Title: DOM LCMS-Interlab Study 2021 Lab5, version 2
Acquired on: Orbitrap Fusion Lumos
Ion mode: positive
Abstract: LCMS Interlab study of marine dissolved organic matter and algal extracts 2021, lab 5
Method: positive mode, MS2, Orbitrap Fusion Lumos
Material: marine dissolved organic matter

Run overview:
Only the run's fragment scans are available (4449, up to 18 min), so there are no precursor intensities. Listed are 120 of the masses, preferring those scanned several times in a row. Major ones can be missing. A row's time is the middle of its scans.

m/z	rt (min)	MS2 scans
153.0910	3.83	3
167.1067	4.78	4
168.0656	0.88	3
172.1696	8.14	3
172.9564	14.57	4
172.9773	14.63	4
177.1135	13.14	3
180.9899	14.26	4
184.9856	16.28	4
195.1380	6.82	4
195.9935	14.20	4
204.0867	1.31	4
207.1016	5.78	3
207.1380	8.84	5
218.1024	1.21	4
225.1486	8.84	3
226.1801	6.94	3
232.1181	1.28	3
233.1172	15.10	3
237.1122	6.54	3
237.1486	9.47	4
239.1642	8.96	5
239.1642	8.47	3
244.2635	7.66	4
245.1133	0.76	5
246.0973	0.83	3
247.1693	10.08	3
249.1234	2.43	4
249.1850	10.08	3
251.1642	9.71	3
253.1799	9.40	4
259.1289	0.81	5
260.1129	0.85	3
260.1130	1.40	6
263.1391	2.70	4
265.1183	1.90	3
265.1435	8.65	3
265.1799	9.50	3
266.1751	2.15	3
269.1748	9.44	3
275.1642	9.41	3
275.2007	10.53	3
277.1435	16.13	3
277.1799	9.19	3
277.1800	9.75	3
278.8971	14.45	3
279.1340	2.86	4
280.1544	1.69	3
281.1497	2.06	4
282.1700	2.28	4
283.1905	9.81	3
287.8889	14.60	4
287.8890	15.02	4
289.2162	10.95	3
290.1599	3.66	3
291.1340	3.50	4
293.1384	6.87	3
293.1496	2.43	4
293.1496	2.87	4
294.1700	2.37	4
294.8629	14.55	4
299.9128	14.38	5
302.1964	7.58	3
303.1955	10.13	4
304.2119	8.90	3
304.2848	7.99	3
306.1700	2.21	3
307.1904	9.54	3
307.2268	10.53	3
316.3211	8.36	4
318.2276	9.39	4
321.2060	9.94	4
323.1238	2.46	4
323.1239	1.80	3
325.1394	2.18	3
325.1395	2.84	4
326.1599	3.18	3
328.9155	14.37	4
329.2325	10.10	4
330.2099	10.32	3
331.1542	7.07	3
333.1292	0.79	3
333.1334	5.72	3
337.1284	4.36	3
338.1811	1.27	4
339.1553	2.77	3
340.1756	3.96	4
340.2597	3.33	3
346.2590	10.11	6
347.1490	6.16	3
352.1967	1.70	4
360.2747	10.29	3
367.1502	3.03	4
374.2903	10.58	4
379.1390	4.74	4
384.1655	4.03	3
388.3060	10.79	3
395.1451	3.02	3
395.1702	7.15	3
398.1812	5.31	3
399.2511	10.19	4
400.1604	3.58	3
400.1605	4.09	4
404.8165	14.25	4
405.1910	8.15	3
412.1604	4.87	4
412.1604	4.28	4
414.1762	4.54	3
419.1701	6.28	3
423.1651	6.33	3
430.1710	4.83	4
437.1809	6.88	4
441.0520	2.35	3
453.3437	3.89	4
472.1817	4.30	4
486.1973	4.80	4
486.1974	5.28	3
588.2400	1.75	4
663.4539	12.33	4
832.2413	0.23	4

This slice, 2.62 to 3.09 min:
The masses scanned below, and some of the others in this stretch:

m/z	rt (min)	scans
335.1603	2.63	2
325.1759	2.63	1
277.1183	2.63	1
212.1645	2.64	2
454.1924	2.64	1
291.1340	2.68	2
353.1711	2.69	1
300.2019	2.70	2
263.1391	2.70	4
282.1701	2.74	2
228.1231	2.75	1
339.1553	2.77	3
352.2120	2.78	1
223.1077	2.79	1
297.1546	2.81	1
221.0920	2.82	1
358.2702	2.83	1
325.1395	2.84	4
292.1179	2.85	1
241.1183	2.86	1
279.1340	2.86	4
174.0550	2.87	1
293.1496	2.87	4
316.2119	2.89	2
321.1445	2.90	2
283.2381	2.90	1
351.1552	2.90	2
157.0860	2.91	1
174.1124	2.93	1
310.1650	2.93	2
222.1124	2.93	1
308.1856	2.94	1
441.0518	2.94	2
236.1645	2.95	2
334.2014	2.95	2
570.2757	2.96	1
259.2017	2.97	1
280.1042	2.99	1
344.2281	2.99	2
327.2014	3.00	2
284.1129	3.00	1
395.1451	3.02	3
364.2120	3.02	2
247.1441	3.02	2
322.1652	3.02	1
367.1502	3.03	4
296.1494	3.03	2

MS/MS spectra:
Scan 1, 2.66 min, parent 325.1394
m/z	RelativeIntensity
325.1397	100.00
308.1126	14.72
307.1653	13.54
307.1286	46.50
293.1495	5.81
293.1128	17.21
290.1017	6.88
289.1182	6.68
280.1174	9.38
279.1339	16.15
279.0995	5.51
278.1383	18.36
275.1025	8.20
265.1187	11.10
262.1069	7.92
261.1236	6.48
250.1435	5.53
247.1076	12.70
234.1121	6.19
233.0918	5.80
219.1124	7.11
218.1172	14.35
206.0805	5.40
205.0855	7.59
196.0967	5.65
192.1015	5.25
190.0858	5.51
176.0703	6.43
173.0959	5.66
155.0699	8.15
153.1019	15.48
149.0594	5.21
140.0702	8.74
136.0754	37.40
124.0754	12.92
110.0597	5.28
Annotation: Ion formula C15H21N2O6+; adduct and structure open.
Peak formulas, by exact mass:
- 110.0597: C6H8NO+
- 124.0754: C7H10NO+
- 136.0754: C8H10NO+
- 140.0702: C7H10NO2+
- 149.0594: C9H9O2+
- 153.1019: C8H13N2O+
- 155.0699: C8H11O3+
- 173.0959: C12H13O+
- 176.0703: C10H10NO2+
- 190.0858: C11H12NO2+
- 192.1015: C11H14NO2+
- 196.0967: C10H14NO3+
- 205.0855: C12H13O3+
- 206.0805: C11H12NO3+
- 218.1172: C13H16NO2+
- 219.1124: C12H15N2O2+
- 233.0918: C12H13N2O3+ (C3H8O3 lost)
- 234.1121: C13H16NO3+ (C2H5NO3 lost)
- 247.1076: C13H15N2O3+ (C2H6O3 lost)
- 250.1435: C14H20NO3+ (CHNO3 lost)
- 261.1236: C14H17N2O3+ (CH2O2 + H2O lost)
- 262.1069: C14H16NO4+ (CH5NO2 lost)
- 275.1025: C14H15N2O4+
- 279.1339: C14H19N2O4+ (CH2O2 lost)
- 280.1174: C14H18NO5+ (CH3NO lost)
- 289.1182: C15H17N2O4+ (2 H2O lost)
- 290.1017: C15H16NO5+ (H2O + NH3 lost)
- 293.1128: C14H17N2O5+ (CH4O lost)
- 307.1286: C15H19N2O5+ (H2O lost)
- 308.1126: C15H18NO6+ (NH3 lost)
- 325.1397: precursor

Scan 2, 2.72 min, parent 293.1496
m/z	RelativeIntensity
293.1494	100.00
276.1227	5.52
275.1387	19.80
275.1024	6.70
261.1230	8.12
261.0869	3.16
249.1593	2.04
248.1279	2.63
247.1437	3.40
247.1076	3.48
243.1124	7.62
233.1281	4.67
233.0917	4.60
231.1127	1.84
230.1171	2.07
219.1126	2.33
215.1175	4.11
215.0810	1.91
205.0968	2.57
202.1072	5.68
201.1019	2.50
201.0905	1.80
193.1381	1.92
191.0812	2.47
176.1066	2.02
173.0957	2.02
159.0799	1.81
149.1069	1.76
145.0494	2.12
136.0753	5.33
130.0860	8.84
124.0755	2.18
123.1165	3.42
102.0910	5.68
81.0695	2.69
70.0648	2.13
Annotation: Ion formula C15H21N2O4+; adduct and structure open. May be an in-source fragment.
Peak formulas, by exact mass:
- 70.0648: C4H8N+
- 81.0695: C6H9+
- 102.0910: C5H12NO+
- 123.1165: C9H15+
- 124.0755: C7H10NO+
- 130.0860: C6H12NO2+
- 136.0753: C8H10NO+
- 145.0494: C6H9O4+
- 149.1069: C9H13N2+
- 159.0799: C11H11O+
- 173.0957: C12H13O+
- 176.1066: C11H14NO+
- 191.0812: C10H11N2O2+
- 201.0905: C13H13O2+ (C2H8N2O2 lost)
- 201.1019: C12H13N2O+ (C3H8O3 lost)
- 202.1072: C9H16NO4+ (C6H5N lost)
- 205.0968: C11H13N2O2+ (C4H8O2 lost)
- 215.0810: C12H11N2O2+
- 215.1175: C13H15N2O+ (C2H6O3 lost)
- 219.1126: C12H15N2O2+ (C3H6O2 lost)
- 230.1171: C14H16NO2+ (CH5NO2 lost)
- 231.1127: C13H15N2O2+ (C2H6O2 lost)
- 233.0917: C12H13N2O3+ (C3H8O lost)
- 233.1281: C13H17N2O2+ (C2H4O2 lost)
- 243.1124: C14H15N2O2+
- 247.1076: C13H15N2O3+ (C2H6O lost)
- 247.1437: C14H19N2O2+ (CH2O2 lost)
- 248.1279: C14H18NO3+ (CH3NO lost)
- 249.1593: C14H21N2O2+ (CO2 lost)
- 261.1230: C14H17N2O3+ (CH4O lost)
- 275.1387: C15H19N2O3+ (H2O lost)
- 276.1227: C15H18NO4+ (NH3 lost)
- 293.1494: precursor

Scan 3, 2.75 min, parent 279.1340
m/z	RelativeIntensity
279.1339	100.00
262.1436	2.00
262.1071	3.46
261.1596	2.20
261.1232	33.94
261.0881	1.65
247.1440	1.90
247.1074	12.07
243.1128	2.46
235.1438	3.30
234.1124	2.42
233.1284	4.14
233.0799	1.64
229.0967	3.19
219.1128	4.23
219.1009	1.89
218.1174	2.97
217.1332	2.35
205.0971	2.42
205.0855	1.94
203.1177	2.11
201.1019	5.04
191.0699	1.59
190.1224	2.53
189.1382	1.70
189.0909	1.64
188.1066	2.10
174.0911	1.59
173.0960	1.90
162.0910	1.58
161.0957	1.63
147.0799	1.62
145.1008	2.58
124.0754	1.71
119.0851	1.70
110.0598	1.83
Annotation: Best ion formula, uncertain: C14H19N2O4+.
Peak formulas, by exact mass:
- 110.0598: C6H8NO+
- 119.0851: C9H11+
- 124.0754: C7H10NO+
- 145.1008: C11H13+
- 147.0799: C10H11O+
- 161.0957: C11H13O+
- 162.0910: C10H12NO+
- 173.0960: C12H13O+
- 174.0911: C11H12NO+
- 188.1066: C12H14NO+ (C2H5NO3 lost)
- 189.0909: C12H13O2+ (C2H6N2O2 lost)
- 189.1382: C12H17N2+ (C2H2O4 lost)
- 190.1224: C12H16NO+ (C2H3NO3 lost)
- 191.0699: C11H11O3+ (C3H8N2O lost)
- 201.1019: C12H13N2O+ (C2H6O3 lost)
- 203.1177: C12H15N2O+ (C2H4O3 lost)
- 205.0855: C12H13O3+ (C2H6N2O lost)
- 205.0971: C11H13N2O2+ (C3H6O2 lost)
- 217.1332: C13H17N2O+ (CH2O3 lost)
- 218.1174: C13H16NO2+ (CH3NO2 lost)
- 219.1009: C13H15O3+ (CH4N2O lost)
- 219.1128: C12H15N2O2+ (C2H4O2 lost)
- 229.0967: C13H13N2O2+
- 233.0799: C13H13O4+ (CH6N2 lost)
- 233.1284: C13H17N2O2+ (CH2O2 lost)
- 234.1124: C13H16NO3+ (CH3NO lost)
- 235.1438: C13H19N2O2+ (CO2 lost)
- 243.1128: C14H15N2O2+ (2 H2O lost)
- 247.1074: C13H15N2O3+ (CH4O lost)
- 261.1232: C14H17N2O3+ (H2O lost)
- 262.1071: C14H16NO4+ (NH3 lost)
- 279.1339: precursor

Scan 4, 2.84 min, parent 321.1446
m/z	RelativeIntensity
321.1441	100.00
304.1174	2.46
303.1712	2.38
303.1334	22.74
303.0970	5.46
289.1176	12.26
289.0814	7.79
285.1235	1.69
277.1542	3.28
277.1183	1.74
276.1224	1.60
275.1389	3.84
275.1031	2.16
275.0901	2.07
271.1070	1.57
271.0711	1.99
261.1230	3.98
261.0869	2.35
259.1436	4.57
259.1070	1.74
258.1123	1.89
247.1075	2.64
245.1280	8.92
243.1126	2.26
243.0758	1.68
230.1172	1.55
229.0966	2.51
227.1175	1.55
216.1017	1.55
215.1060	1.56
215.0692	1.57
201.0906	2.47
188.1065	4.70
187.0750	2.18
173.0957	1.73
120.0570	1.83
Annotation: Ion formula C16H21N2O5+; adduct and structure open.
Peak formulas, by exact mass:
- 173.0957: C12H13O+
- 187.0750: C12H11O2+
- 188.1065: C12H14NO+
- 201.0906: C13H13O2+
- 215.0692: C13H11O3+
- 215.1060: C14H15O2+
- 216.1017: C13H14NO2+
- 227.1175: C14H15N2O+ (C2H6O4 lost)
- 229.0966: C13H13N2O2+ (C3H8O3 lost)
- 230.1172: C14H16NO2+ (C2H5NO3 lost)
- 243.0758: C13H11N2O3+
- 243.1126: C14H15N2O2+ (C2H6O3 lost)
- 245.1280: C14H17N2O2+ (C2H4O3 lost)
- 247.1075: C13H15N2O3+ (C3H6O2 lost)
- 258.1123: C15H16NO3+ (CH5NO2 lost)
- 259.1070: C14H15N2O3+ (C2H6O2 lost)
- 259.1436: C15H19N2O2+ (CH2O3 lost)
- 261.0869: C13H13N2O4+ (C3H8O lost)
- 261.1230: C14H17N2O3+ (C2H4O2 lost)
- 271.1070: C15H15N2O3+
- 275.0901: C15H15O5+ (CH6N2 lost)
- 275.1389: C15H19N2O3+ (CH2O2 lost)
- 276.1224: C15H18NO4+ (CH3NO lost)
- 277.1183: C14H17N2O4+ (C2H4O lost)
- 277.1542: C15H21N2O3+ (CO2 lost)
- 285.1235: C16H17N2O3+ (2 H2O lost)
- 289.1176: C15H17N2O4+ (CH4O lost)
- 303.1334: C16H19N2O4+ (H2O lost)
- 304.1174: C16H18NO5+ (NH3 lost)
- 321.1441: precursor

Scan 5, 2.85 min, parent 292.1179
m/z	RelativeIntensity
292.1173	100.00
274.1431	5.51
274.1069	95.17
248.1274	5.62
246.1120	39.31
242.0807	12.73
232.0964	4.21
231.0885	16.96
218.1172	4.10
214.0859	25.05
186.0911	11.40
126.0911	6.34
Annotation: Ion formula C15H18NO5+; adduct and structure open.
Peak formulas, by exact mass:
- 126.0911: C7H12NO+
- 186.0911: C12H12NO+
- 214.0859: C13H12NO2+ (C2H6O3 lost)
- 218.1172: C13H16NO2+ (C2H2O3 lost)
- 231.0885: C13H13NO3+•
- 232.0964: C13H14NO3+ (C2H4O2 lost)
- 242.0807: C14H12NO3+
- 246.1120: C14H16NO3+ (CH2O2 lost)
- 248.1274: C14H18NO3+ (CO2 lost)
- 274.1069: C15H16NO4+ (H2O lost)
- 292.1173: precursor

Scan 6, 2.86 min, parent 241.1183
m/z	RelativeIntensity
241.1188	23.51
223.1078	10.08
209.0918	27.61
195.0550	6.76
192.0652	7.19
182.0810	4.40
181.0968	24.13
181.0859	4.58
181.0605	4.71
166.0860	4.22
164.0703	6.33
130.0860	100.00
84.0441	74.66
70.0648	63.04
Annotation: Ion formula C11H17N2O4+; adduct and structure open. Likely class: Carboxylic acids and derivatives. May be an in-source fragment.
Peak formulas, by exact mass:
- 70.0648: C4H8N+
- 84.0441: C4H6NO+
- 130.0860: C6H12NO2+
- 164.0703: C9H10NO2+ (C2H7NO2 lost)
- 166.0860: C9H12NO2+ (C2H5NO2 lost)
- 181.0605: C8H9N2O3+ (C3H8O lost)
- 181.0859: C10H13O3+ (CH4N2O lost)
- 181.0968: C9H13N2O2+ (C2H4O2 lost)
- 182.0810: C9H12NO3+ (C2H5NO lost)
- 192.0652: C10H10NO3+
- 209.0918: C10H13N2O3+ (CH4O lost)
- 223.1078: C11H15N2O3+ (H2O lost)
- 241.1188: precursor

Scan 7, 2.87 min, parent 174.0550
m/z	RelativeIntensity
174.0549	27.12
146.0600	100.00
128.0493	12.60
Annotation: C10H8NO2+; most likely C10H7NO2 as [M+H]+. No structure assigned.
Peak formulas, by exact mass:
- 128.0493: C9H6N+ (CH2O2 lost)
- 146.0600: C9H8NO+ (CO lost)
- 174.0549: precursor
Chance of each structure for C10H7NO2 [M+H]+:
- 2-quinolinecarboxylic acid, O=C(O)c1ccc2ccccc2n1 (0.26)
- N-Phenylmaleimide, O=C1C=CC(=O)N1c1ccccc1 (0.08)
- something else (0.66)

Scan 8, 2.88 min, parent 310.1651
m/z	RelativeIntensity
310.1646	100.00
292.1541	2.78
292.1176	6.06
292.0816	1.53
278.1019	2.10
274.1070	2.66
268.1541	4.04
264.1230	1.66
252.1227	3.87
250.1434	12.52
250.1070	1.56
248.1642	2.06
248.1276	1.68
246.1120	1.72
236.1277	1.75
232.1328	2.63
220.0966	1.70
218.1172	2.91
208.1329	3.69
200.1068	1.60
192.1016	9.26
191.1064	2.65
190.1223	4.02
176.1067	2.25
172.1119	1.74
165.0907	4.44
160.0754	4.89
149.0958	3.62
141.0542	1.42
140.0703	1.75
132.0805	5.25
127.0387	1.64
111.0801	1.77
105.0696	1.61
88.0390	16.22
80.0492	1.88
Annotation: Ion formula C16H24NO5+; adduct and structure open.
Peak formulas, by exact mass:
- 80.0492: C5H6N+
- 88.0390: C3H6NO2+
- 105.0696: C8H9+
- 111.0801: C7H11O+
- 127.0387: C6H7O3+
- 132.0805: C9H10N+
- 140.0703: C7H10NO2+
- 141.0542: C7H9O3+
- 149.0958: C10H13O+
- 160.0754: C10H10NO+
- 165.0907: C10H13O2+
- 172.1119: C12H14N+
- 176.1067: C11H14NO+
- 190.1223: C12H16NO+
- 191.1064: C12H15O2+
- 192.1016: C11H14NO2+
- 200.1068: C13H14NO+
- 208.1329: C12H18NO2+
- 218.1172: C13H16NO2+ (C3H8O3 lost)
- 220.0966: C12H14NO3+ (C4H10O2 lost)
- 232.1328: C14H18NO2+ (C2H6O3 lost)
- 236.1277: C13H18NO3+ (C3H6O2 lost)
- 246.1120: C14H16NO3+
- 248.1276: C14H18NO3+ (C2H6O2 lost)
- 248.1642: C15H22NO2+ (CH2O3 lost)
- 250.1070: C13H16NO4+ (C3H8O lost)
- 250.1434: C14H20NO3+ (C2H4O2 lost)
- 252.1227: C13H18NO4+ (C3H6O lost)
- 264.1230: C14H18NO4+ (C2H6O lost)
- 268.1541: C14H22NO4+ (C2H2O lost)
- 292.1541: C16H22NO4+ (H2O lost)
- 310.1646: precursor

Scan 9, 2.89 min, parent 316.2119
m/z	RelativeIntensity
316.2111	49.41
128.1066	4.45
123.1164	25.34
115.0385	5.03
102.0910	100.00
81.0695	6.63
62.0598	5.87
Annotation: C16H30NO5+; most likely C16H29NO5 as [M+H]+. No structure assigned. Likely class: Fatty Acyls.
Peak formulas, by exact mass:
- 62.0598: C2H8NO+
- 81.0695: C6H9+
- 102.0910: C5H12NO+
- 115.0385: C5H7O3+
- 123.1164: C9H15+
- 128.1066: C7H14NO+
- 316.2111: precursor
Chance of each structure for C16H29NO5 [M+H]+:
- COC(=O)CCC(=O)OCCN1C(C)(C)CC(O)CC1(C)C (0.11)
- CC1(C)CC(OC(=O)CCCC(=O)O)CC(C)(C)N1CCO (in silico) (0.03)
- COC(=O)CCC(=O)OC1CC(C)(C)N(CCO)C(C)(C)C1 (in silico) (0.03)
- something else (0.83)

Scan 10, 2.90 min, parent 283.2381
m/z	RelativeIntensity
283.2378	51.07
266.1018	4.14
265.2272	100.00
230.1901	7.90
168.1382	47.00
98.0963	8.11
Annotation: Ion formula C16H31N2O2+; adduct and structure open.
Peak formulas, by exact mass:
- 98.0963: C6H12N+
- 168.1382: C10H18NO+
- 230.1901: C16H24N+ (2 H2O + NH3 lost)
- 265.2272: C16H29N2O+ (H2O lost)
- 283.2378: precursor

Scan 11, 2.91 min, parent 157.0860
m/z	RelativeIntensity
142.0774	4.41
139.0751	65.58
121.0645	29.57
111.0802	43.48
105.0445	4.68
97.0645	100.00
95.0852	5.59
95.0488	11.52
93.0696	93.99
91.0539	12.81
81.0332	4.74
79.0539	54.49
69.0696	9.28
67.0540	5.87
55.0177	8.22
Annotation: Ion formula C8H13O3+; adduct and structure open.
Peak formulas, by exact mass:
- 55.0177: C3H3O+
- 67.0540: C5H7+ (C3H6O3 lost)
- 69.0696: C5H9+ (C3H4O3 lost)
- 79.0539: C6H7+ (C2H6O3 lost)
- 81.0332: C5H5O+ (C3H8O2 lost)
- 91.0539: C7H7+
- 93.0696: C7H9+ (CH2O2 + H2O lost)
- 95.0488: C6H7O+ (C2H6O2 lost)
- 95.0852: C7H11+ (CH2O3 lost)
- 97.0645: C6H9O+ (C2H4O2 lost)
- 111.0802: C7H11O+ (CH2O2 lost)
- 121.0645: C8H9O+ (2 H2O lost)
- 139.0751: C8H11O2+ (H2O lost)

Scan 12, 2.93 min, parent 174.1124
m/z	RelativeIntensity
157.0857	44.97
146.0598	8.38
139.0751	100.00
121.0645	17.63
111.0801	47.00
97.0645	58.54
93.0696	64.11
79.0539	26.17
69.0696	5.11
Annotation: Ion formula C8H16NO3+; adduct and structure open.
Peak formulas, by exact mass:
- 69.0696: C5H9+
- 79.0539: C6H7+
- 93.0696: C7H9+
- 97.0645: C6H9O+ (C2H7NO2 lost)
- 111.0801: C7H11O+ (CH5NO2 lost)
- 121.0645: C8H9O+ (2 H2O + NH3 lost)
- 139.0751: C8H11O2+ (H2O + NH3 lost)
- 157.0857: C8H13O3+ (NH3 lost)

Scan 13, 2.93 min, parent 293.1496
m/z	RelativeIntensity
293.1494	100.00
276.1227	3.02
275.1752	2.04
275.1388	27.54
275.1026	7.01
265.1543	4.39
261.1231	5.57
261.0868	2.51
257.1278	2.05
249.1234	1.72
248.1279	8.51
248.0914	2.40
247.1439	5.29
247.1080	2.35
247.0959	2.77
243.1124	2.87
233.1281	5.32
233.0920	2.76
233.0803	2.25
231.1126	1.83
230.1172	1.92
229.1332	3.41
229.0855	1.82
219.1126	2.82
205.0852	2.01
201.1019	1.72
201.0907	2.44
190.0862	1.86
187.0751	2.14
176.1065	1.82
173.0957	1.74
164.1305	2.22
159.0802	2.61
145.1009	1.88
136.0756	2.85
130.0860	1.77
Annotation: Best ion formula, uncertain: C15H21N2O4+.
Peak formulas, by exact mass:
- 130.0860: C6H12NO2+
- 136.0756: C8H10NO+
- 145.1009: C11H13+
- 159.0802: C11H11O+
- 173.0957: C12H13O+
- 176.1065: C11H14NO+
- 187.0751: C12H11O2+
- 190.0862: C11H12NO2+
- 201.0907: C13H13O2+ (C2H8N2O2 lost)
- 201.1019: C12H13N2O+ (C3H8O3 lost)
- 205.0852: C12H13O3+ (C3H8N2O lost)
- 219.1126: C12H15N2O2+ (C3H6O2 lost)
- 229.0855: C14H13O3+
- 229.1332: C14H17N2O+ (CH2O2 + H2O lost)
- 230.1172: C14H16NO2+ (CH5NO2 lost)
- 231.1126: C13H15N2O2+ (C2H6O2 lost)
- 233.0803: C13H13O4+ (C2H8N2 lost)
- 233.0920: C12H13N2O3+ (C3H8O lost)
- 233.1281: C13H17N2O2+ (C2H4O2 lost)
- 243.1124: C14H15N2O2+
- 247.0959: C14H15O4+ (CH6N2 lost)
- 247.1080: C13H15N2O3+ (C2H6O lost)
- 247.1439: C14H19N2O2+ (CH2O2 lost)
- 248.0914: C13H14NO4+ (C2H7N lost)
- 248.1279: C14H18NO3+ (CH3NO lost)
- 249.1234: C13H17N2O3+ (C2H4O lost)
- 257.1278: C15H17N2O2+ (2 H2O lost)
- 261.1231: C14H17N2O3+ (CH4O lost)
- 265.1543: C14H21N2O3+ (CO lost)
- 275.1388: C15H19N2O3+ (H2O lost)
- 276.1227: C15H18NO4+ (NH3 lost)
- 293.1494: precursor

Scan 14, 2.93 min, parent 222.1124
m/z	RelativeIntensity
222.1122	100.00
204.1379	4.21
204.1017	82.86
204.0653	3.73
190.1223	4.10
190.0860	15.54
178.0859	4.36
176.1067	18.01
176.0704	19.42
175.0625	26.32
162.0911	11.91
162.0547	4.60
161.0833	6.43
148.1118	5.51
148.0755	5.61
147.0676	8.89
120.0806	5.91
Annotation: C12H16NO3+; most likely C12H15NO3 as [M+H]+. No structure assigned.
Peak formulas, by exact mass:
- 120.0806: C8H10N+
- 147.0676: C9H9NO+•
- 148.0755: C9H10NO+ (C3H6O2 lost)
- 148.1118: C10H14N+ (C2H2O3 lost)
- 162.0547: C9H8NO2+ (C3H8O lost)
- 162.0911: C10H12NO+ (C2H4O2 lost)
- 175.0625: C10H9NO2+•
- 176.0704: C10H10NO2+ (C2H6O lost)
- 176.1067: C11H14NO+ (CH2O2 lost)
- 178.0859: C10H12NO2+ (C2H4O lost)
- 190.0860: C11H12NO2+ (CH4O lost)
- 204.1017: C12H14NO2+ (H2O lost)
- 222.1122: precursor

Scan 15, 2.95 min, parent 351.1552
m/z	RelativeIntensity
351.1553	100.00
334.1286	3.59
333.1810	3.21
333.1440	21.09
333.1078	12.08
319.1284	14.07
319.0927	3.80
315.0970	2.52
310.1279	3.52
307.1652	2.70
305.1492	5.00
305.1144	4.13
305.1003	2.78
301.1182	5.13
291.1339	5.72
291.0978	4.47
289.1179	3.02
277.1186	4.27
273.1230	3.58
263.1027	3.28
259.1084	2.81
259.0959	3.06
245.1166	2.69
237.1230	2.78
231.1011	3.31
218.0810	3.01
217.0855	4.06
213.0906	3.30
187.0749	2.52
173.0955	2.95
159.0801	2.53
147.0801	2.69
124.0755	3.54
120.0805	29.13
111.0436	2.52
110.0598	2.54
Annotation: Ion formula C17H23N2O6+; adduct and structure open.
Peak formulas, by exact mass:
- 110.0598: C6H8NO+
- 111.0436: C6H7O2+
- 120.0805: C8H10N+
- 124.0755: C7H10NO+
- 147.0801: C10H11O+
- 159.0801: C11H11O+
- 173.0955: C12H13O+
- 187.0749: C12H11O2+
- 213.0906: C14H13O2+
- 217.0855: C13H13O3+
- 218.0810: C12H12NO3+
- 231.1011: C14H15O3+
- 237.1230: C12H17N2O3+
- 245.1166: C15H17O3+
- 259.0959: C15H15O4+ (C2H8N2O2 lost)
- 263.1027: C13H15N2O4+ (C4H8O2 lost)
- 273.1230: C15H17N2O3+ (C2H6O3 lost)
- 277.1186: C14H17N2O4+ (C3H6O2 lost)
- 289.1179: C15H17N2O4+ (C2H6O2 lost)
- 291.0978: C14H15N2O5+ (C3H8O lost)
- 291.1339: C15H19N2O4+ (C2H4O2 lost)
- 301.1182: C16H17N2O4+
- 305.1492: C16H21N2O4+ (CH2O2 lost)
- 307.1652: C16H23N2O4+ (CO2 lost)
- 310.1279: C15H20NO6+ (C2H3N lost)
- 319.1284: C16H19N2O5+ (CH4O lost)
- 333.1440: C17H21N2O5+ (H2O lost)
- 334.1286: C17H20NO6+ (NH3 lost)
- 351.1553: precursor

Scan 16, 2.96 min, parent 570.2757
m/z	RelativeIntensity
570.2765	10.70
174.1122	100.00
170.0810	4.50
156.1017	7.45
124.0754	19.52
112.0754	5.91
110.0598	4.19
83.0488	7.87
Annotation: Candidate ion formulas, none certain: C24H44NO14+ 0.83. Assuming C24H44NO14+: fragments: 174.1122 C8H16NO3+, 170.0810 C8H12NO3+, 156.1017 C8H14NO2+, 83.0488 C5H7O+.

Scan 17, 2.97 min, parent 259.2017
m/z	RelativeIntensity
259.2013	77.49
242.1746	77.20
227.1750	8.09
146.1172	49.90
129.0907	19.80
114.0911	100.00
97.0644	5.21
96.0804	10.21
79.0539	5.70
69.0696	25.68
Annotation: C13H27N2O3+; most likely C13H26N2O3 as [M+H]+. No structure assigned. Likely class: Fatty Acyls.
Peak formulas, by exact mass:
- 69.0696: C5H9+
- 79.0539: C6H7+
- 96.0804: C6H10N+
- 97.0644: C6H9O+
- 114.0911: C6H12NO+
- 129.0907: C7H13O2+
- 146.1172: C7H16NO2+
- 227.1750: C12H23N2O2+ (CH4O lost)
- 242.1746: C13H24NO3+ (NH3 lost)
- 259.2013: precursor
Chance of each structure for C13H26N2O3 [M+H]+:
- methyl 6-(6-aminohexanoylamino)hexanoate, COC(=O)CCCCCNC(=O)CCCCCN (in silico) (0.14)
- something else (0.86)

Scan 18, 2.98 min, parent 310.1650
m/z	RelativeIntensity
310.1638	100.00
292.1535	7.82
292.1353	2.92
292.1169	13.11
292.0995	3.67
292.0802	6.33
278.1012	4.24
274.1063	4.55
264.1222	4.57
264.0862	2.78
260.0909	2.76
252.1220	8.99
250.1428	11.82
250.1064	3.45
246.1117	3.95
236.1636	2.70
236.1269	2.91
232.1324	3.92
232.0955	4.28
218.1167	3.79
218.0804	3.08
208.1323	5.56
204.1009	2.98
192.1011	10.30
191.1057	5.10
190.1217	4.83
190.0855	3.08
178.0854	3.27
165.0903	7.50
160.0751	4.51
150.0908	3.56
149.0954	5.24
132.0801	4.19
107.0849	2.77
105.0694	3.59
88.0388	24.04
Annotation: Ion formula C16H24NO5+; adduct and structure open.
Peak formulas, by exact mass:
- 88.0388: C3H6NO2+
- 105.0694: C8H9+
- 107.0849: C8H11+
- 132.0801: C9H10N+
- 149.0954: C10H13O+
- 150.0908: C9H12NO+
- 160.0751: C10H10NO+
- 165.0903: C10H13O2+
- 178.0854: C10H12NO2+
- 190.0855: C11H12NO2+
- 190.1217: C12H16NO+
- 191.1057: C12H15O2+
- 192.1011: C11H14NO2+
- 204.1009: C12H14NO2+
- 208.1323: C12H18NO2+
- 218.1167: C13H16NO2+ (C3H8O3 lost)
- 232.0955: C13H14NO3+
- 232.1324: C14H18NO2+ (C2H6O3 lost)
- 236.1269: C13H18NO3+ (C3H6O2 lost)
- 236.1636: C14H22NO2+ (C2H2O3 lost)
- 246.1117: C14H16NO3+
- 250.1064: C13H16NO4+ (C3H8O lost)
- 250.1428: C14H20NO3+ (C2H4O2 lost)
- 252.1220: C13H18NO4+ (C3H6O lost)
- 264.1222: C14H18NO4+ (C2H6O lost)
- 292.1535: C16H22NO4+ (H2O lost)
- 310.1638: precursor

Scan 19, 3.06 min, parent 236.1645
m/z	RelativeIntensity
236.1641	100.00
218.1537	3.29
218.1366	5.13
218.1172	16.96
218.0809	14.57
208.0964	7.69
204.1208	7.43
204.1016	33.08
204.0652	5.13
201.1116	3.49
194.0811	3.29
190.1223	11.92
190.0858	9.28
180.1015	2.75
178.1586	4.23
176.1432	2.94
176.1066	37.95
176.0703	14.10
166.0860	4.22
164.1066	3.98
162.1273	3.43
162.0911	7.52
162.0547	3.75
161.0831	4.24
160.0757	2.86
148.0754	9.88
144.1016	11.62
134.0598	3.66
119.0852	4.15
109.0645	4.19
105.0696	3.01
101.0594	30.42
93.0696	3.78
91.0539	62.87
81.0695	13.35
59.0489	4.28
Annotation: Ion formula C14H22NO2+; adduct and structure open. Another ion of the same compound would help confirm this.
Peak formulas, by exact mass:
- 59.0489: C3H7O+
- 81.0695: C6H9+
- 91.0539: C7H7+
- 93.0696: C7H9+
- 101.0594: C5H9O2+
- 105.0696: C8H9+
- 109.0645: C7H9O+
- 119.0852: C9H11+
- 134.0598: C8H8NO+
- 144.1016: C7H14NO2+ (C7H8 lost)
- 148.0754: C9H10NO+ (C5H12O lost)
- 162.0911: C10H12NO+ (C4H10O lost)
- 162.1273: C11H16N+ (C3H6O2 lost)
- 164.1066: C10H14NO+ (C4H8O lost)
- 166.0860: C9H12NO2+ (C5H10 lost)
- 176.1066: C11H14NO+ (C3H8O lost)
- 176.1432: C12H18N+ (C2H4O2 lost)
- 178.1586: C12H20N+ (C2H2O2 lost)
- 180.1015: C10H14NO2+ (C4H8 lost)
- 190.1223: C12H16NO+ (C2H6O lost)
- 218.1537: C14H20NO+ (H2O lost)
- 236.1641: precursor

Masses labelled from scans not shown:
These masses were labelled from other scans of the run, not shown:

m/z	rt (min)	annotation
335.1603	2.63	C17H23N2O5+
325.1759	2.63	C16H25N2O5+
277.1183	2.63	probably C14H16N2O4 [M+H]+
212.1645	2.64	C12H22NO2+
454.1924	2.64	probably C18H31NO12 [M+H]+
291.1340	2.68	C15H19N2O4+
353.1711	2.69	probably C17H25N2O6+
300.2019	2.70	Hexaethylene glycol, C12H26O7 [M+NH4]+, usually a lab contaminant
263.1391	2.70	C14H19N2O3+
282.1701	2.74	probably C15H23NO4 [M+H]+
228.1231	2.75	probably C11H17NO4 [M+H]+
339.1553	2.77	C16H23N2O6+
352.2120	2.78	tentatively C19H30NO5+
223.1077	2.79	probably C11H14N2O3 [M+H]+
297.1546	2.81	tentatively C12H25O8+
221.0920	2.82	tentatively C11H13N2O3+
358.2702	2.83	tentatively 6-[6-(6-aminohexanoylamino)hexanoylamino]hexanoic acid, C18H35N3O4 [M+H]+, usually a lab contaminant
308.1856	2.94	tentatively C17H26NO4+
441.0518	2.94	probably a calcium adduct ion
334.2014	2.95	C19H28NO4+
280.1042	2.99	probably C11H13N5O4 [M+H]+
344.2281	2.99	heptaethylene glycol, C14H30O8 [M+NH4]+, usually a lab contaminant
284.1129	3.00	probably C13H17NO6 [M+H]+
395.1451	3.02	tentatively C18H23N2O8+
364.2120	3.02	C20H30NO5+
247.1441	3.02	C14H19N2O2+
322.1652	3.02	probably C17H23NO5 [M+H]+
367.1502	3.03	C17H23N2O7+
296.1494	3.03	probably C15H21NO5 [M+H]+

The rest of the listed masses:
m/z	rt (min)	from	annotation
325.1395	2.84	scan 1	C15H21N2O6+
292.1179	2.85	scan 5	C15H18NO5+
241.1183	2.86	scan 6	C11H17N2O4+
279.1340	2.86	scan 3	tentatively C14H19N2O4+
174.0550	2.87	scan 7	probably C10H7NO2 [M+H]+
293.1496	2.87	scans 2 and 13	C15H21N2O4+
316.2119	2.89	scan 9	probably C16H29NO5 [M+H]+
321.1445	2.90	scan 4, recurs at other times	C16H21N2O5+ (perhaps background, or a peak's tail)
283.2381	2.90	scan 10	C16H31N2O2+
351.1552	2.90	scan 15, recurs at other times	C17H23N2O6+ (perhaps background, or a peak's tail)
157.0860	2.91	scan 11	C8H13O3+
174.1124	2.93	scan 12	C8H16NO3+
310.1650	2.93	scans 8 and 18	C16H24NO5+
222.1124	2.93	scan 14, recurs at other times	probably C12H15NO3 [M+H]+ (perhaps background, or a peak's tail)
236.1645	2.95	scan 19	probably C14H22NO2+
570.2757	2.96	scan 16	unlabelled
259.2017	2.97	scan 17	probably C13H26N2O3 [M+H]+
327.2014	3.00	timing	probably [M+H]+ of the molecule that gives 344.2281 (heptaethylene glycol), usually a lab contaminant

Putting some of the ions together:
- At 2.99 min, 2 masses probably come from one molecule, heptaethylene glycol (C14H30O8), usually a lab contaminant: 344.2281 [M+NH4]+ and 327.2014 [M+H]+.